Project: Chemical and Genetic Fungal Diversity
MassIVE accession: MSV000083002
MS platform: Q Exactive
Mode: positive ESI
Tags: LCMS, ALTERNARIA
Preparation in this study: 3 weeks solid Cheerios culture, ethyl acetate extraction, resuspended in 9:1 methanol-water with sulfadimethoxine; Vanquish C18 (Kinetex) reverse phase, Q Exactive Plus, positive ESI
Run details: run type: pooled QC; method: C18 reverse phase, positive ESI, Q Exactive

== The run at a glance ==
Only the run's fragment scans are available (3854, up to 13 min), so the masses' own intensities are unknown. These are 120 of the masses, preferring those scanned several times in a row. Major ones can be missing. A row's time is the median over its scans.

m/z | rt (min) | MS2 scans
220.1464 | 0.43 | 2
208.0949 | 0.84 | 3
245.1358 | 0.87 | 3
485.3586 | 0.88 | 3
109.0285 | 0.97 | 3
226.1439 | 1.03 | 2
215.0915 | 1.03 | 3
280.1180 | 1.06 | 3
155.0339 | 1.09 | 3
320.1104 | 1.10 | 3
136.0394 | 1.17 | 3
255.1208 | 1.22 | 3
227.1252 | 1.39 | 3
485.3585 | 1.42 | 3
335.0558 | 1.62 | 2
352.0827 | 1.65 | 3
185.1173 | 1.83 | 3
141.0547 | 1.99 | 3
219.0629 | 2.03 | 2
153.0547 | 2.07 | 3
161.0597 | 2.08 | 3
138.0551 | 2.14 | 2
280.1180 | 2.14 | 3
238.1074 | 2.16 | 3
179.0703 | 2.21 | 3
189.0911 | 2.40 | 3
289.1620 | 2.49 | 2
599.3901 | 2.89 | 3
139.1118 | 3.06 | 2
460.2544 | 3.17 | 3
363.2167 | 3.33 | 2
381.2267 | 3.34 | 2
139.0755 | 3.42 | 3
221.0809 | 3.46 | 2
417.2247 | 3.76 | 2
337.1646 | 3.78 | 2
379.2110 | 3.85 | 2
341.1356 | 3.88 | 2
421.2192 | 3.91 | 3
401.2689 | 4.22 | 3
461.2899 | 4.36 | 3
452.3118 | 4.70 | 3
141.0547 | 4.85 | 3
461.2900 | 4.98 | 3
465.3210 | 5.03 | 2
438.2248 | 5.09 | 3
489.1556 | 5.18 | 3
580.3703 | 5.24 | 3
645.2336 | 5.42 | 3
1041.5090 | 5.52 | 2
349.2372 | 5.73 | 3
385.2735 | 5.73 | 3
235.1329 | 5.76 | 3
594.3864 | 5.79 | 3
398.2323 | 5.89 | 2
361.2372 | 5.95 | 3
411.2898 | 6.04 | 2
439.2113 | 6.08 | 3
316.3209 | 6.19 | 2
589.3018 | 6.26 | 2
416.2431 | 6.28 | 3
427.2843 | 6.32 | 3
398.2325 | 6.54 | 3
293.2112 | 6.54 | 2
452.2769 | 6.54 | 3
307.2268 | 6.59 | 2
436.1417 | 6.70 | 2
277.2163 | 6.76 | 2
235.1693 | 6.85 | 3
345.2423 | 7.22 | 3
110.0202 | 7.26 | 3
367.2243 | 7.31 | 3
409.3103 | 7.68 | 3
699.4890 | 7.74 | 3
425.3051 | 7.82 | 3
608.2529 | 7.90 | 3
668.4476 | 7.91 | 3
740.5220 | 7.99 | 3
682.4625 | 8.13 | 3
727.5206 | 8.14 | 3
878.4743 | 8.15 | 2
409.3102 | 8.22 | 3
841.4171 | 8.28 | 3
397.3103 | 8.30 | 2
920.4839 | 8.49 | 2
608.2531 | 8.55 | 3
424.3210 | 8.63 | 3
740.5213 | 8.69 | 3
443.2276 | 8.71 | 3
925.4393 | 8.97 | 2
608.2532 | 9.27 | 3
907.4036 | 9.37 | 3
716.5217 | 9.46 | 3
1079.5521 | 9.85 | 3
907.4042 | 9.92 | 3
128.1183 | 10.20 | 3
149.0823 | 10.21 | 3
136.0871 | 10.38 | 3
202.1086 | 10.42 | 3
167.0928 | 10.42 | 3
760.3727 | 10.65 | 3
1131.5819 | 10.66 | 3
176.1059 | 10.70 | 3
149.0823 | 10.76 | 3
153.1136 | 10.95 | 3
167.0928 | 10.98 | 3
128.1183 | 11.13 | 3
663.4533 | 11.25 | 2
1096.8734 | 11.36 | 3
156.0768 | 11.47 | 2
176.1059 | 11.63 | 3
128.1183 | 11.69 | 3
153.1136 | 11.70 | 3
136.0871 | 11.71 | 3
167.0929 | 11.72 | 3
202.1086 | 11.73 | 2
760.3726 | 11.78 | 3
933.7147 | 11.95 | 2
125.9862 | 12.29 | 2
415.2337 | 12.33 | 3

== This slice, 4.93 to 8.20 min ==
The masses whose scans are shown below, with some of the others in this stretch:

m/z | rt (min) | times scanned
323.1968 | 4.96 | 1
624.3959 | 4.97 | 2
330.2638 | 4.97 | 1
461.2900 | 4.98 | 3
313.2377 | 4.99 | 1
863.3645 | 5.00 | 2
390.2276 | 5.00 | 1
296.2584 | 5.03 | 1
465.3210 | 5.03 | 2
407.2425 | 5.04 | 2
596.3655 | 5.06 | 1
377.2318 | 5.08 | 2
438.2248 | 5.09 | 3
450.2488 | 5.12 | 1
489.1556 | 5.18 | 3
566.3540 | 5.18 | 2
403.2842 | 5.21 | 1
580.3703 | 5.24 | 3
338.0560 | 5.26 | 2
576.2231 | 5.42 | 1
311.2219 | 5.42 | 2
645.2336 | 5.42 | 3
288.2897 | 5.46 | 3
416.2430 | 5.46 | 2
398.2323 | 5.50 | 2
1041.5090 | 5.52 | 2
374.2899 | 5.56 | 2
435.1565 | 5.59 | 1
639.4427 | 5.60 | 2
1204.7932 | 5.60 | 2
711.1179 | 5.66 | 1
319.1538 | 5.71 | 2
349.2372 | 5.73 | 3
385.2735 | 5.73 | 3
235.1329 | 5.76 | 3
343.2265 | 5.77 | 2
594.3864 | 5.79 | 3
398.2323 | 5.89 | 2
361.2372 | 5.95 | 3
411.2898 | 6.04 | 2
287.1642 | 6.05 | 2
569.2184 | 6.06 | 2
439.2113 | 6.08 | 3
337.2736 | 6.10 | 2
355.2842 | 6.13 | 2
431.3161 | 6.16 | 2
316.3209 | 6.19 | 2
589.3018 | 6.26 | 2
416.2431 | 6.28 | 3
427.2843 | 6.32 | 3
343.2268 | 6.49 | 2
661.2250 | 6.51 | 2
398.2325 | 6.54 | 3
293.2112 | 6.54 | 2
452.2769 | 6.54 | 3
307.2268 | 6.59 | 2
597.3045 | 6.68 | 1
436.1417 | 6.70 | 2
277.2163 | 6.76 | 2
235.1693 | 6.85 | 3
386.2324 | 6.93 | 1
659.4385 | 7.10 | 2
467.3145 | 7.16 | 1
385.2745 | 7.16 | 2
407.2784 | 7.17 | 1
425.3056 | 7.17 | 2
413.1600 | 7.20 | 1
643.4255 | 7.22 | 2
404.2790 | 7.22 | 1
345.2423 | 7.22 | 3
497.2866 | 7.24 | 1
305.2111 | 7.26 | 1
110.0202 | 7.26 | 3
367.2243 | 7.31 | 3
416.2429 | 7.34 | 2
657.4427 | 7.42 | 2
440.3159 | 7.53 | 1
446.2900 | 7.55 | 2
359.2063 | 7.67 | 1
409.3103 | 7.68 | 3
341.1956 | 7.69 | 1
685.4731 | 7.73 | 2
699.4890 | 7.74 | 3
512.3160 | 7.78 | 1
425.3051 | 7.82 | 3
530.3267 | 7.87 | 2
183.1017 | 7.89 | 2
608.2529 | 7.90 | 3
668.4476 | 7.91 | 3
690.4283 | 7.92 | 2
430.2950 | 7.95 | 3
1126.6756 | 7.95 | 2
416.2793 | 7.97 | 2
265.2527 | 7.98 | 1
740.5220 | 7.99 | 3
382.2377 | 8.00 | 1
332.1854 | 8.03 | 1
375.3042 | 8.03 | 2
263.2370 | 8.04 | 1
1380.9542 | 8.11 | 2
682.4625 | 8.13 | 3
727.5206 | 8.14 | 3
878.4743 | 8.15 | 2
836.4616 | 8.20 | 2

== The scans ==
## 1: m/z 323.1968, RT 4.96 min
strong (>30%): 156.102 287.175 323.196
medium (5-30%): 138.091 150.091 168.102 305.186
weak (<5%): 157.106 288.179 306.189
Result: Ion formula probably C17H27N2O4+.
Peaks: 138.091 C8H12NO+; 150.091 C9H12NO+; 156.102 C8H14NO2+; 168.102 C9H14NO2+; 287.175 C17H23N2O2+ (loss of 2 H2O); 305.186 C17H25N2O3+ (loss of H2O); 323.196 precursor

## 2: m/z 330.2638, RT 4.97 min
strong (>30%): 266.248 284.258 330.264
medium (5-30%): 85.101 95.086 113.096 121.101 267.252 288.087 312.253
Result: Likely formula C18H35NO4 ([M+H]+, ion C18H36NO4+).
Possible structures for C18H35NO4 [M+H]+ (probability): 2-aminooctadecanedioic acid, NC(CCCCCCCCCCCCCCCC(=O)O)C(=O)O: 19%; not listed: 81%
Peaks: 85.101 C6H13+; 95.086 C7H11+; 113.096 C7H13O+; 121.101 C9H13+; 266.248 C17H32NO+ (loss of CH2O2 + H2O); 284.258 C17H34NO2+ (loss of CH2O2); 312.253 C18H34NO3+ (loss of H2O); 330.264 precursor

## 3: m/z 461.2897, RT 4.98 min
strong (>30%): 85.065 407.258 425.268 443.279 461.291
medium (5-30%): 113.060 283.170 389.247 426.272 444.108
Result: Ion formula C27H41O6+; adduct and structure open.
Peaks: 85.065 C5H9O+; 113.060 C6H9O2+; 283.170 C19H23O2+; 389.247 C27H33O2+; 407.258 C27H35O3+ (loss of 3 H2O); 425.268 C27H37O4+ (loss of 2 H2O); 443.279 C27H39O5+ (loss of H2O); 461.291 precursor

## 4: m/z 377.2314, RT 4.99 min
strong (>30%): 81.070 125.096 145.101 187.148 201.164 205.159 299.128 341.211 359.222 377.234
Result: Ion formula probably C22H33O5+.
Peaks: 81.070 C6H9+; 125.096 C8H13O+; 145.101 C11H13+; 187.148 C14H19+; 201.164 C15H21+; 205.159 C14H21O+; 341.211 C22H29O3+ (loss of 2 H2O); 359.222 C22H31O4+ (loss of H2O); 377.234 precursor

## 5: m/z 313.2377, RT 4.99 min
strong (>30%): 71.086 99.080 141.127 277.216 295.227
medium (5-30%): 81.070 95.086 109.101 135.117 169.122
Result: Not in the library, but it fragments like FA 18:2;O offset by +15.9949 = +O. (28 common, 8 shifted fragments) So [M+H]+ of C18H32O4. Likely change: an extra oxygen (hydroxylated or oxidized form). The scaffold is a hypothesis.
Peaks: 71.086 C5H11+; 81.070 C6H9+; 95.086 C7H11+; 99.080 C6H11O+; 109.101 C8H13+; 135.117 C10H15+; 169.122 C10H17O2+; 277.216 C18H29O2+ (loss of 2 H2O); 295.227 C18H31O3+ (loss of H2O)

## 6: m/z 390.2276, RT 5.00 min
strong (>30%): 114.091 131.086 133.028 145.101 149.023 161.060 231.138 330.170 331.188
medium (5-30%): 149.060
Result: Ion formula C22H32NO5+; adduct and structure open.
Peaks: 114.091 C6H12NO+; 131.086 C10H11+; 133.028 C8H5O2+; 145.101 C11H13+; 149.023 C8H5O3+; 149.060 C9H9O2+; 161.060 C10H9O2+; 231.138 C15H19O2+; 330.170 C19H24NO4+ (loss of C3H8O)

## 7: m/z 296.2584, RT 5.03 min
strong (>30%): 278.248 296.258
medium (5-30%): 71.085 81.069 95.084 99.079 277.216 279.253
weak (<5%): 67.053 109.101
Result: Ion formula C18H34NO2+; adduct and structure open. A better scan would help confirm this.
Peaks: 67.053 C5H7+; 71.085 C5H11+; 109.101 C8H13+; 278.248 C18H32NO+ (loss of H2O); 296.258 precursor

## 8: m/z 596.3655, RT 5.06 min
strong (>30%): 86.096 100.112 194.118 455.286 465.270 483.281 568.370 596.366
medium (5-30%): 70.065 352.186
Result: Likely formula C29H49N5O8 ([M+H]+, ion C29H50N5O8+). Class: Peptidomimetics.
Possible structures for C29H49N5O8 [M+H]+ (probability): CCC(C)C1NC(=O)C2CCCN2C(=O)C(CC(C)C)OC(=O)CCNC(=O)C(CO)NC(=O)C(C(C)C)N(C)C1=O (in silico): 7%; CCC(C)C1NC(=O)C2CCCN2C(=O)C(C(C)CC)OC(=O)CCNC(=O)C(CO)NC(=O)C(C(C)C)N(C)C1=O (in silico): 5%; not listed: 88%
Peaks: 70.065 C4H8N+; 86.096 C5H12N+; 100.112 C6H14N+; 194.118 C11H16NO2+; 352.186 C17H26N3O5+; 455.286 C22H39N4O6+; 465.270 C23H37N4O6+; 483.281 C23H39N4O7+; 568.370 C28H50N5O7+ (loss of CO); 596.366 precursor

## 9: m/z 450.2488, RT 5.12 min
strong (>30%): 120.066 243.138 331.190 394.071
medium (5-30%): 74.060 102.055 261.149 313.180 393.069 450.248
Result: Likely formula C24H35NO7 ([M+H]+, ion C24H36NO7+).
Peaks: 74.060 C3H8NO+; 102.055 C4H8NO2+; 120.066 C4H10NO3+; 243.138 C16H19O2+; 261.149 C16H21O3+; 313.180 C20H25O3+; 331.190 C20H27O4+; 450.248 precursor

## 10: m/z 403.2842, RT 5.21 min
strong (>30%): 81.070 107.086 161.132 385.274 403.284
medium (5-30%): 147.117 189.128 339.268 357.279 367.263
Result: Level 3: related to the [M+H-H2O]+ ion of Methyl Deoxycholate, COC(=O)CCC(C)C1CCC2C3CCC4CC(O)CCC4(C)C3CC(O)C12C, with +O -H2 (+13.9793 Da). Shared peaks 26, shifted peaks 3. Ion formula C25H39O4+. The link is tentative.
Peaks: 81.070 C6H9+; 107.086 C8H11+; 147.117 C11H15+; 161.132 C12H17+; 189.128 C13H17O+; 339.268 C24H35O+ (loss of CH2O2 + H2O); 357.279 C24H37O2+ (loss of CH2O2); 385.274 C25H37O3+ (loss of H2O); 403.284 precursor

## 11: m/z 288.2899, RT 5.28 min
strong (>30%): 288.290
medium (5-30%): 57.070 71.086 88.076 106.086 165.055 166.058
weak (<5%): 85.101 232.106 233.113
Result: Ion formula C17H38NO2+; adduct and structure open.
Peaks: 57.070 C4H9+; 71.086 C5H11+; 85.101 C6H13+; 88.076 C4H10NO+; 106.086 C4H12NO2+; 288.290 precursor

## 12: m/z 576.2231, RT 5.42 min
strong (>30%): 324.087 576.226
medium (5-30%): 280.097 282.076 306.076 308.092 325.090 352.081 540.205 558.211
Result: Likely formula C32H33NO9 ([M+H]+, ion C32H34NO9+).
Peaks: 280.097 C17H14NO3+; 282.076 C16H12NO4+; 306.076 C18H12NO4+; 308.092 C18H14NO4+; 324.087 C18H14NO5+; 352.081 C19H14NO6+; 558.211 C32H32NO8+ (loss of H2O); 576.226 precursor

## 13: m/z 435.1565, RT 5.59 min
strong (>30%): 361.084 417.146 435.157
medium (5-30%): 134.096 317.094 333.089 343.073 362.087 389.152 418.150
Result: Likely formula C23H27ClO6 ([M+H]+, ion C23H28ClO6+).
Possible structures for C23H27ClO6 [M+H]+ (probability): chaetomugilin D, CCC(C)C=CC1=CC2=C(Cl)C(=O)C3(C)OC4(O)C(C)C(C)OC(=O)C4C3C2=CO1: 8%; CCC(C)C=CC1=CC2=C(Cl)C(=O)C3OC4(O)C(C)C(C)OC(=O)C4(C)C3C2=CO1: 3%; not listed: 89%
Peaks: 317.094 C18H18ClO3+; 333.089 C18H18ClO4+; 361.084 C19H18ClO5+ (loss of C4H10O); 389.152 C22H26ClO4+ (loss of CH2O2); 417.146 C23H26ClO5+ (loss of H2O); 435.157 precursor

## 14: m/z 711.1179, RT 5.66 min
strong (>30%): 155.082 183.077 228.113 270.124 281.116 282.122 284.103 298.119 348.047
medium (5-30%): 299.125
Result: Ion formula C21H29N8O16P2+; adduct and structure open.
Peaks: 183.077 C8H11N2O3+

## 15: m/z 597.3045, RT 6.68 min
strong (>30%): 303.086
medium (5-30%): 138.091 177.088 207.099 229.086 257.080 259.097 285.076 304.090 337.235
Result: Ion formula C34H45O9+; adduct and structure open.
Peaks: 229.086 C14H13O3+; 257.080 C15H13O4+; 259.097 C15H15O4+; 285.076 C16H13O5+; 303.086 C16H15O6+

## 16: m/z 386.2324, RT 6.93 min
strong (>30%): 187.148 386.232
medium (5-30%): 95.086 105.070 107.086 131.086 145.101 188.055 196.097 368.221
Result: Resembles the [M+H]+ spectrum of Altersetin (CC=CC=CC1C=CC2CC(C)CCC2C1(C)C(O)=C1C(=O)C(C(C)O)N=C1O, m/z 400.2482); the precursor differs by -CH2. (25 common, 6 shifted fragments) Likely C23H31NO4, observed as [M+H]+. Reads as one CH2 fewer (demethylated form or lower homolog). Treat the relationship as a lead only.
Peaks: 95.086 C7H11+; 105.070 C8H9+; 107.086 C8H11+; 131.086 C10H11+; 145.101 C11H13+; 187.148 C14H19+; 196.097 C10H14NO3+; 368.221 C23H30NO3+ (loss of H2O); 386.232 precursor

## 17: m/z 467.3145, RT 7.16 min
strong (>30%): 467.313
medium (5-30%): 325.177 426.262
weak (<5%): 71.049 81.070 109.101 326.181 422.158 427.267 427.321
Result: Ion formula probably C28H44NaO4+.
Peaks: 71.049 C4H7O+; 81.070 C6H9+; 109.101 C8H13+; 325.177 C19H26NaO3+; 427.321 C28H43O3+ (loss of HNaO); 467.313 precursor

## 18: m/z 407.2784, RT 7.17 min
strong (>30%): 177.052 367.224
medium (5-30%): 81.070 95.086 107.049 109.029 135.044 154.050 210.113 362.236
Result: Small ions: 154.050 C7H8NO3+, 109.029 C6H5O2+, 107.049 C7H7O+, 95.086 C7H11+, 81.070 C6H9+. Formula: undetermined. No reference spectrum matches.

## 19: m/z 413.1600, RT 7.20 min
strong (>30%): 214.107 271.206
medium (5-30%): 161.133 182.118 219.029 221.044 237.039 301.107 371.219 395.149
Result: Ion formula probably C23H25O7+. Another ion of the same compound would help confirm this. Some main peaks are unassigned, so the spectrum may be mixed.

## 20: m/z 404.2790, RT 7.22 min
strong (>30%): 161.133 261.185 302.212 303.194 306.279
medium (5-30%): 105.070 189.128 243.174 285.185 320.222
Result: Ion formula probably C24H38NO4+. Another ion of the same compound would help confirm this.
Peaks: 105.070 C8H9+; 161.133 C12H17+; 189.128 C13H17O+; 243.174 C17H23O+; 261.185 C17H25O2+; 285.185 C19H25O2+; 302.212 C19H28NO2+; 306.279 C20H36NO+ (loss of C4H2O3); 320.222 C19H30NO3+ (loss of C5H8O)

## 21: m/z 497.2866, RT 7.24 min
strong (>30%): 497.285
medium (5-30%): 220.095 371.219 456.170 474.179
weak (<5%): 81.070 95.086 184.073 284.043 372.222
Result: Ion formula probably C28H42NaO6+.
Peaks: 81.070 C6H9+; 95.086 C7H11+; 371.219 C21H32NaO4+; 497.285 precursor

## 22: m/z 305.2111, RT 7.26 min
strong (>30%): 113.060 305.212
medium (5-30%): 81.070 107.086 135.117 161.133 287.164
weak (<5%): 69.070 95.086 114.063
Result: Likely formula C19H28O3 ([M+H]+, ion C19H29O3+).
Possible structures for C19H28O3 [M+H]+ (probability): 4 hydroxytestosterone, CC12CCC(=O)C(O)=C1CCC1C2CCC2(C)C(O)CCC12: 15%; not listed: 85%
Peaks: 69.070 C5H9+; 81.070 C6H9+; 95.086 C7H11+; 107.086 C8H11+; 113.060 C6H9O2+; 135.117 C10H15+; 161.133 C12H17+; 305.212 precursor

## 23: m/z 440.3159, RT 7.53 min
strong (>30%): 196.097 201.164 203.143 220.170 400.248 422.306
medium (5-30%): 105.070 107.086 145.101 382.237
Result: Ion formula C28H42NO3+; adduct and structure open.
Peaks: 105.070 C8H9+; 107.086 C8H11+; 145.101 C11H13+; 196.097 C10H14NO3+; 201.164 C15H21+; 203.143 C14H19O+; 220.170 C14H22NO+; 382.237 C24H32NO3+ (loss of C4H10); 422.306 C28H40NO2+ (loss of H2O)

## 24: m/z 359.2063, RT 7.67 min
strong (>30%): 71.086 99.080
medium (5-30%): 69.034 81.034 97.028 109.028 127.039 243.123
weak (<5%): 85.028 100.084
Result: Ion formula C18H31O7+; adduct and structure open.
Peaks: 69.034 C4H5O+; 71.086 C5H11+; 81.034 C5H5O+; 97.028 C5H5O2+; 99.080 C6H11O+; 109.028 C6H5O2+; 127.039 C6H7O3+; 243.123 C12H19O5+

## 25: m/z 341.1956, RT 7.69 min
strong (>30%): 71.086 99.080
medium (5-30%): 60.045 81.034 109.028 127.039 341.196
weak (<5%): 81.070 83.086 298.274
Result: Ion formula C18H29O6+; adduct and structure open. Another ion of the same compound would help confirm this.
Peaks: 71.086 C5H11+; 81.034 C5H5O+; 81.070 C6H9+; 83.086 C6H11+; 99.080 C6H11O+; 109.028 C6H5O2+; 127.039 C6H7O3+; 341.196 precursor

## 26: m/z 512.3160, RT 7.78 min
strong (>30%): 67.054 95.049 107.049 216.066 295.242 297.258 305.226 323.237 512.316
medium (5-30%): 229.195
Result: Ion formula C34H42NO3+; adduct and structure open.
Peaks: 67.054 C5H7+; 95.049 C6H7O+; 107.049 C7H7O+; 216.066 C12H10NO3+; 229.195 C17H25+; 295.242 C22H31+; 297.258 C22H33+; 305.226 C23H29+; 323.237 C23H31O+; 512.316 precursor

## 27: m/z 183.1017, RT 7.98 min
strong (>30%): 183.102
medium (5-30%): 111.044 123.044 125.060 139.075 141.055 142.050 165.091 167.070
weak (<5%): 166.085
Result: Likely formula C10H14O3 ([M+H]+, ion C10H15O3+).
Peaks: 111.044 C6H7O2+ (loss of C4H8O); 123.044 C7H7O2+ (loss of C3H8O); 125.060 C7H9O2+ (loss of C3H6O); 139.075 C8H11O2+ (loss of C2H4O); 141.055 C7H9O3+ (loss of C3H6); 165.091 C10H13O2+ (loss of H2O); 167.070 C9H11O3+ (loss of CH4); 183.102 precursor

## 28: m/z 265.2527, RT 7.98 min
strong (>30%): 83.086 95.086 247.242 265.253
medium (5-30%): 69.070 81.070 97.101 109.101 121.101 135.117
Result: Ion formula C18H33O+; adduct and structure open. Class: Fatty Acyls.
Peaks: 69.070 C5H9+; 81.070 C6H9+; 83.086 C6H11+; 95.086 C7H11+; 97.101 C7H13+; 109.101 C8H13+; 121.101 C9H13+; 135.117 C10H15+; 247.242 C18H31+ (loss of H2O); 265.253 precursor

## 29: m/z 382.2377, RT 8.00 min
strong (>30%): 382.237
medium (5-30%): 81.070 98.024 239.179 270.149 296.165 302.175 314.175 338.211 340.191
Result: Ion formula C24H32NO3+; adduct and structure open.
Peaks: 81.070 C6H9+; 98.024 C4H4NO2+; 239.179 C18H23+; 270.149 C17H20NO2+; 296.165 C19H22NO2+ (loss of C5H10O); 302.175 C18H24NO3+ (loss of C6H8); 314.175 C19H24NO3+ (loss of C5H8); 338.211 C22H28NO2+ (loss of C2H4O); 340.191 C21H26NO3+ (loss of C3H6); 382.237 precursor

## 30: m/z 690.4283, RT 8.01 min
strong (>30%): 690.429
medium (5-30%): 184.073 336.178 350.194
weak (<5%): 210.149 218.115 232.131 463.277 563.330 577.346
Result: Level 3: C35H61N3O9 | [M+Na]+ | CCC(C)C1C(=O)OC(C(C)C)C(=O)N(C)C(C(C)C)C(=O)OC(C(C)C)C(=O)N(C)C(C(C)C)C(=O)OC(CC(C)C)C(=O)N1C or isomer The isomer Enniatin A1 (CCC(C)C1C(=O)OC(C(C)C)C(=O)N(C)C(C(C)CC)C(=O)OC(C(C)C)C(=O)N(C)C(C(C)C)C(=O)OC(C(C)C)C(=O)N1C) fits about as well. Belongs to Organic acids and derivatives > Peptidomimetics.
Peaks: 210.149 C12H20NO2+; 218.115 C11H17NNaO2+; 232.131 C12H19NNaO2+; 336.178 C16H27NNaO5+; 350.194 C17H29NNaO5+; 463.277 C23H40N2NaO6+; 563.330 C28H48N2NaO8+; 577.346 C29H50N2NaO8+; 690.429 precursor

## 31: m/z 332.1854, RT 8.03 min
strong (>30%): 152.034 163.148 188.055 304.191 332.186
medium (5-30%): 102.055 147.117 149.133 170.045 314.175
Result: Ion formula C19H26NO4+; adduct and structure open.
Peaks: 102.055 C4H8NO2+; 147.117 C11H15+; 149.133 C11H17+; 152.034 C7H6NO3+; 163.148 C12H19+; 170.045 C7H8NO4+; 304.191 C18H26NO3+ (loss of CO); 314.175 C19H24NO3+ (loss of H2O); 332.186 precursor

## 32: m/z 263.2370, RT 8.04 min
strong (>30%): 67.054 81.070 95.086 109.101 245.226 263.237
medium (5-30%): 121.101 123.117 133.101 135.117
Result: Ion formula C18H31O+; adduct and structure open. Class: Fatty Acyls. Possibly formed in the source.
Peaks: 67.054 C5H7+; 81.070 C6H9+; 95.086 C7H11+; 109.101 C8H13+; 121.101 C9H13+; 123.117 C9H15+; 133.101 C10H13+; 135.117 C10H15+; 245.226 C18H29+ (loss of H2O); 263.237 precursor

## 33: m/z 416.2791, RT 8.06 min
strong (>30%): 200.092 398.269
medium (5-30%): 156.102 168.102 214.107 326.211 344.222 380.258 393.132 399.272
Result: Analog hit: a known compound | CCC(C)c1c(O)c(C(=O)C2C3C(C)CC(C)CC3C=CC2C2(C)OC2C)c(O)n1C | [M+H]+ | delta -14.0157 | -CH2. (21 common, 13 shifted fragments) Formula C25H37NO4, [M+H]+. Most simply one CH2 fewer (demethylated form or lower homolog), position undetermined. The scaffold is a hypothesis.
Peaks: 156.102 C8H14NO2+; 168.102 C9H14NO2+; 200.092 C9H14NO4+; 214.107 C10H16NO4+; 326.211 C21H28NO2+ (loss of C4H10O2); 344.222 C21H30NO3+ (loss of C4H8O); 380.258 C25H34NO2+ (loss of 2 H2O); 398.269 C25H36NO3+ (loss of H2O)

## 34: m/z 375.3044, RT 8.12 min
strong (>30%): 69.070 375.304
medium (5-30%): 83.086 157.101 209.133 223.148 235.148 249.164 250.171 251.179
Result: Ion formula C28H39+; adduct and structure open.
Peaks: 69.070 C5H9+; 83.086 C6H11+; 157.101 C12H13+; 209.133 C16H17+; 223.148 C17H19+; 235.148 C18H19+; 249.164 C19H21+; 250.171 C19H22+•; 251.179 C19H23+; 375.304 precursor

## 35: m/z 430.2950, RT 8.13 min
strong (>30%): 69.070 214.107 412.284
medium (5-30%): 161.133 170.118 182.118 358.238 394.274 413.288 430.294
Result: Level 2: C26H39NO4 | [M+H]+ | CC1OC1(C)C1C=CC2CC(C)CC(C)C2C1C(=O)c1c(O)c(C(C)CC)n(C)c1O.
Peaks: 69.070 C5H9+; 161.133 C12H17+; 170.118 C9H16NO2+ (*c1c(O)c(C(C)CC)n(C)c1O); 182.118 C10H16NO2+; 214.107 C10H16NO4+; 358.238 C22H32NO3+ (*C1C=CC2CC(C)CC(C)C2C1C(=O)c1c(O)c(C(C)CC)n(C)c1O); 394.274 C26H36NO2+ (loss of 2 H2O); 412.284 C26H38NO3+ (loss of H2O); 430.294 precursor

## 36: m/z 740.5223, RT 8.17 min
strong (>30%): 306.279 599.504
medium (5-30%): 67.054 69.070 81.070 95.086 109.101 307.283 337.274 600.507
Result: Fragments are those of a phosphatidylethanolamine. Mass fits PE 36:4, C41H74NO8P, as [M+H]+.
Peaks: 67.054 C5H7+; 69.070 C5H9+; 81.070 C6H9+; 95.086 C7H11+; 109.101 C8H13+; 306.279 C20H36NO+; 337.274 C21H37O3+; 599.504 C39H67O4+

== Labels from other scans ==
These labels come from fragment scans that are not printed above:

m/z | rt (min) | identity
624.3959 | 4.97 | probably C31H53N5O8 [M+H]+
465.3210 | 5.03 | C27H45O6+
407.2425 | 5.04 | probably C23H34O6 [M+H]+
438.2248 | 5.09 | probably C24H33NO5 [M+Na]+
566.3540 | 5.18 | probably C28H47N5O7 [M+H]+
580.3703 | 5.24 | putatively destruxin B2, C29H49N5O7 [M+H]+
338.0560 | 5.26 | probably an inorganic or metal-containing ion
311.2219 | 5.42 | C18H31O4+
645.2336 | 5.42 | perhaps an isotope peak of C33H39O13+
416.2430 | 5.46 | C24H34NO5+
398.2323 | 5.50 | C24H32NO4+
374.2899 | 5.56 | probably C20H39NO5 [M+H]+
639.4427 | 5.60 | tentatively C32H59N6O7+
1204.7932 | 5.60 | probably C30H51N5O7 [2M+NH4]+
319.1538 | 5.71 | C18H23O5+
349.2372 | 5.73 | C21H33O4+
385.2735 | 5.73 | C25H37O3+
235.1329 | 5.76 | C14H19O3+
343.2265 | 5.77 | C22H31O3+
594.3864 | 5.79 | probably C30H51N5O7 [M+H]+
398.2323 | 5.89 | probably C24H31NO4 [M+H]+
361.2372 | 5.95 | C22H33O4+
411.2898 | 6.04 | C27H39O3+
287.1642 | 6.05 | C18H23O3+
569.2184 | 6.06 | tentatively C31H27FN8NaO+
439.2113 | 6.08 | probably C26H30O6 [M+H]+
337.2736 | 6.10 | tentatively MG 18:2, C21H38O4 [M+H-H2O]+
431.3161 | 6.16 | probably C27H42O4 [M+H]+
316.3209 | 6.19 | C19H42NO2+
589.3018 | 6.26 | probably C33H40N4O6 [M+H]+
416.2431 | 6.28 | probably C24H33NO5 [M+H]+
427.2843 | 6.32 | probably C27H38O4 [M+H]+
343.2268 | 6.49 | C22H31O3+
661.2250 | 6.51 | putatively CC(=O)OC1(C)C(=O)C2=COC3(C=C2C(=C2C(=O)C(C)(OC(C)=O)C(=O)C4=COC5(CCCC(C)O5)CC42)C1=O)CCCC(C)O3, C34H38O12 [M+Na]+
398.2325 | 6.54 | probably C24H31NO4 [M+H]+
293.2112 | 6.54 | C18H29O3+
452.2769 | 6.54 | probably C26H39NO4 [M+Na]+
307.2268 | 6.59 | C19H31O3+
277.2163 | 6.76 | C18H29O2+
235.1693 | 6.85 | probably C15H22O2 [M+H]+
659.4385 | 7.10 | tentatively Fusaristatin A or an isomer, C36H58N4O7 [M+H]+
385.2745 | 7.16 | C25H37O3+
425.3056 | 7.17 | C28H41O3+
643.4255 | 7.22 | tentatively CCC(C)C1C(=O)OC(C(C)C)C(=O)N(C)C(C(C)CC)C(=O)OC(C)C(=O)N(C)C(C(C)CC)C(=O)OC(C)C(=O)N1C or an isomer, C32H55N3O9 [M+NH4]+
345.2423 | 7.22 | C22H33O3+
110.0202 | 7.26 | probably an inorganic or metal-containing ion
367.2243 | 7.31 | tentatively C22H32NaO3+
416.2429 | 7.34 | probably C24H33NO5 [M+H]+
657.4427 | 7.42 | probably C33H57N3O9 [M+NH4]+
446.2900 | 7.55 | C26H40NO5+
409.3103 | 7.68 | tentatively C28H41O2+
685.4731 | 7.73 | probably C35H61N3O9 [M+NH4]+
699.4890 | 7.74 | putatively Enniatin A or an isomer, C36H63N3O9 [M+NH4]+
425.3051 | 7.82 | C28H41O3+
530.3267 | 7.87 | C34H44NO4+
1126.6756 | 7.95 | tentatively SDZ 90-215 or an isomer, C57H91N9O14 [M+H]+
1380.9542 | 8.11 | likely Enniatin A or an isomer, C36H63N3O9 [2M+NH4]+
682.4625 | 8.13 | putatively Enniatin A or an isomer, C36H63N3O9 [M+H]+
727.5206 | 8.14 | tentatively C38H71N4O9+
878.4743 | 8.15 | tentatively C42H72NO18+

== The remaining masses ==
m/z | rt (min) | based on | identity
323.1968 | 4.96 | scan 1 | tentatively C17H27N2O4+
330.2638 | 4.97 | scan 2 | probably C18H35NO4 [M+H]+
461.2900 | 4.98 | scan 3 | C27H41O6+
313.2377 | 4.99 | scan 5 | probably C18H32O4 [M+H]+
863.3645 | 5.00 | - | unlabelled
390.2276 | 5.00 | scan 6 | C22H32NO5+
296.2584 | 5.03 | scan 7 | probably C18H34NO2+
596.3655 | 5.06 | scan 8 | probably C29H49N5O8 [M+H]+
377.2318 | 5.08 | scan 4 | tentatively C22H33O5+
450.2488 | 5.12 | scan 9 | probably C24H35NO7 [M+H]+
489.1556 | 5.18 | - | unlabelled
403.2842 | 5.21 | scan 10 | C25H39O4+
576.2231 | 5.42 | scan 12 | probably C32H33NO9 [M+H]+
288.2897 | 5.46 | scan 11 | C17H38NO2+
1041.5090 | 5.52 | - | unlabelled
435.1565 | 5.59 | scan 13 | probably C23H27ClO6 [M+H]+
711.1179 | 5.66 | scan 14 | C21H29N8O16P2+
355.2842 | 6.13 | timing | probably [M+H]+ of the molecule that gives 337.2736 (tentatively MG 18:2)
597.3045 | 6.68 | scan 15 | C34H45O9+
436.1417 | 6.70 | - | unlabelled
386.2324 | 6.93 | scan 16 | probably C23H31NO4 [M+H]+
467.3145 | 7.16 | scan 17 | tentatively C28H44NaO4+
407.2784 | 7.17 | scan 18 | unlabelled
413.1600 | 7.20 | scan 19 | tentatively C23H25O7+ (the spectrum may be mixed)
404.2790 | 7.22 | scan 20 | tentatively C24H38NO4+
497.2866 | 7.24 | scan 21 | tentatively C28H42NaO6+
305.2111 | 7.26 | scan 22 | probably C19H28O3 [M+H]+
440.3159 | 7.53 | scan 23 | C28H42NO3+
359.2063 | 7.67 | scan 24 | C18H31O7+
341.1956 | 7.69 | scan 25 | probably C18H29O6+
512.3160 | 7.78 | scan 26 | C34H42NO3+
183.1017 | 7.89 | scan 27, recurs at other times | probably C10H14O3 [M+H]+ (perhaps background, or a peak's tail)
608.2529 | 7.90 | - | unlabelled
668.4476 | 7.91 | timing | probably [M+H]+ of the molecule that gives 690.4283 (C35H61N3O9)
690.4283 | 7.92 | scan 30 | tentatively CCC(C)C1C(=O)OC(C(C)C)C(=O)N(C)C(C(C)C)C(=O)OC(C(C)C)C(=O)N(C)C(C(C)C)C(=O)OC(CC(C)C)C(=O)N1C or an isomer, C35H61N3O9 [M+Na]+
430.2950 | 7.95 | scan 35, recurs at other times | putatively CCC(C)c1c(O)c(C(=O)C2C3C(C)CC(C)CC3C=CC2C2(C)OC2C)c(O)n1C, C26H39NO4 [M+H]+ (perhaps background, or a peak's tail)
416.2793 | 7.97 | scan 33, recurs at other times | probably C25H37NO4 [M+H]+ (perhaps background, or a peak's tail)
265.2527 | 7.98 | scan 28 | C18H33O+
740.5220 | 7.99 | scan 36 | PE 36:4, C41H74NO8P [M+H]+
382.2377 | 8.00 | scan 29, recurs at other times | C24H32NO3+ (perhaps background, or a peak's tail)
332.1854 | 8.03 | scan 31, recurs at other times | C19H26NO4+ (perhaps background, or a peak's tail)
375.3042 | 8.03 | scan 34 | C28H39+
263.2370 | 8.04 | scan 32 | C18H31O+
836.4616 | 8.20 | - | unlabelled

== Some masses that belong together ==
- At 6.10 min, 2 masses probably come from one molecule, tentatively MG 18:2 (C21H38O4): 337.2736 [M+H-H2O]+ and 355.2842 [M+H]+.
- At 7.92 min, 2 masses probably come from one molecule, tentatively CCC(C)C1C(=O)OC(C(C)C)C(=O)N(C)C(C(C)C)C(=O)OC(C(C)C)C(=O)N(C)C(C(C)C)C(=O)OC(CC(C)C)C(=O)N1C or an isomer (C35H61N3O9): 690.4283 [M+Na]+ and 668.4476 [M+H]+.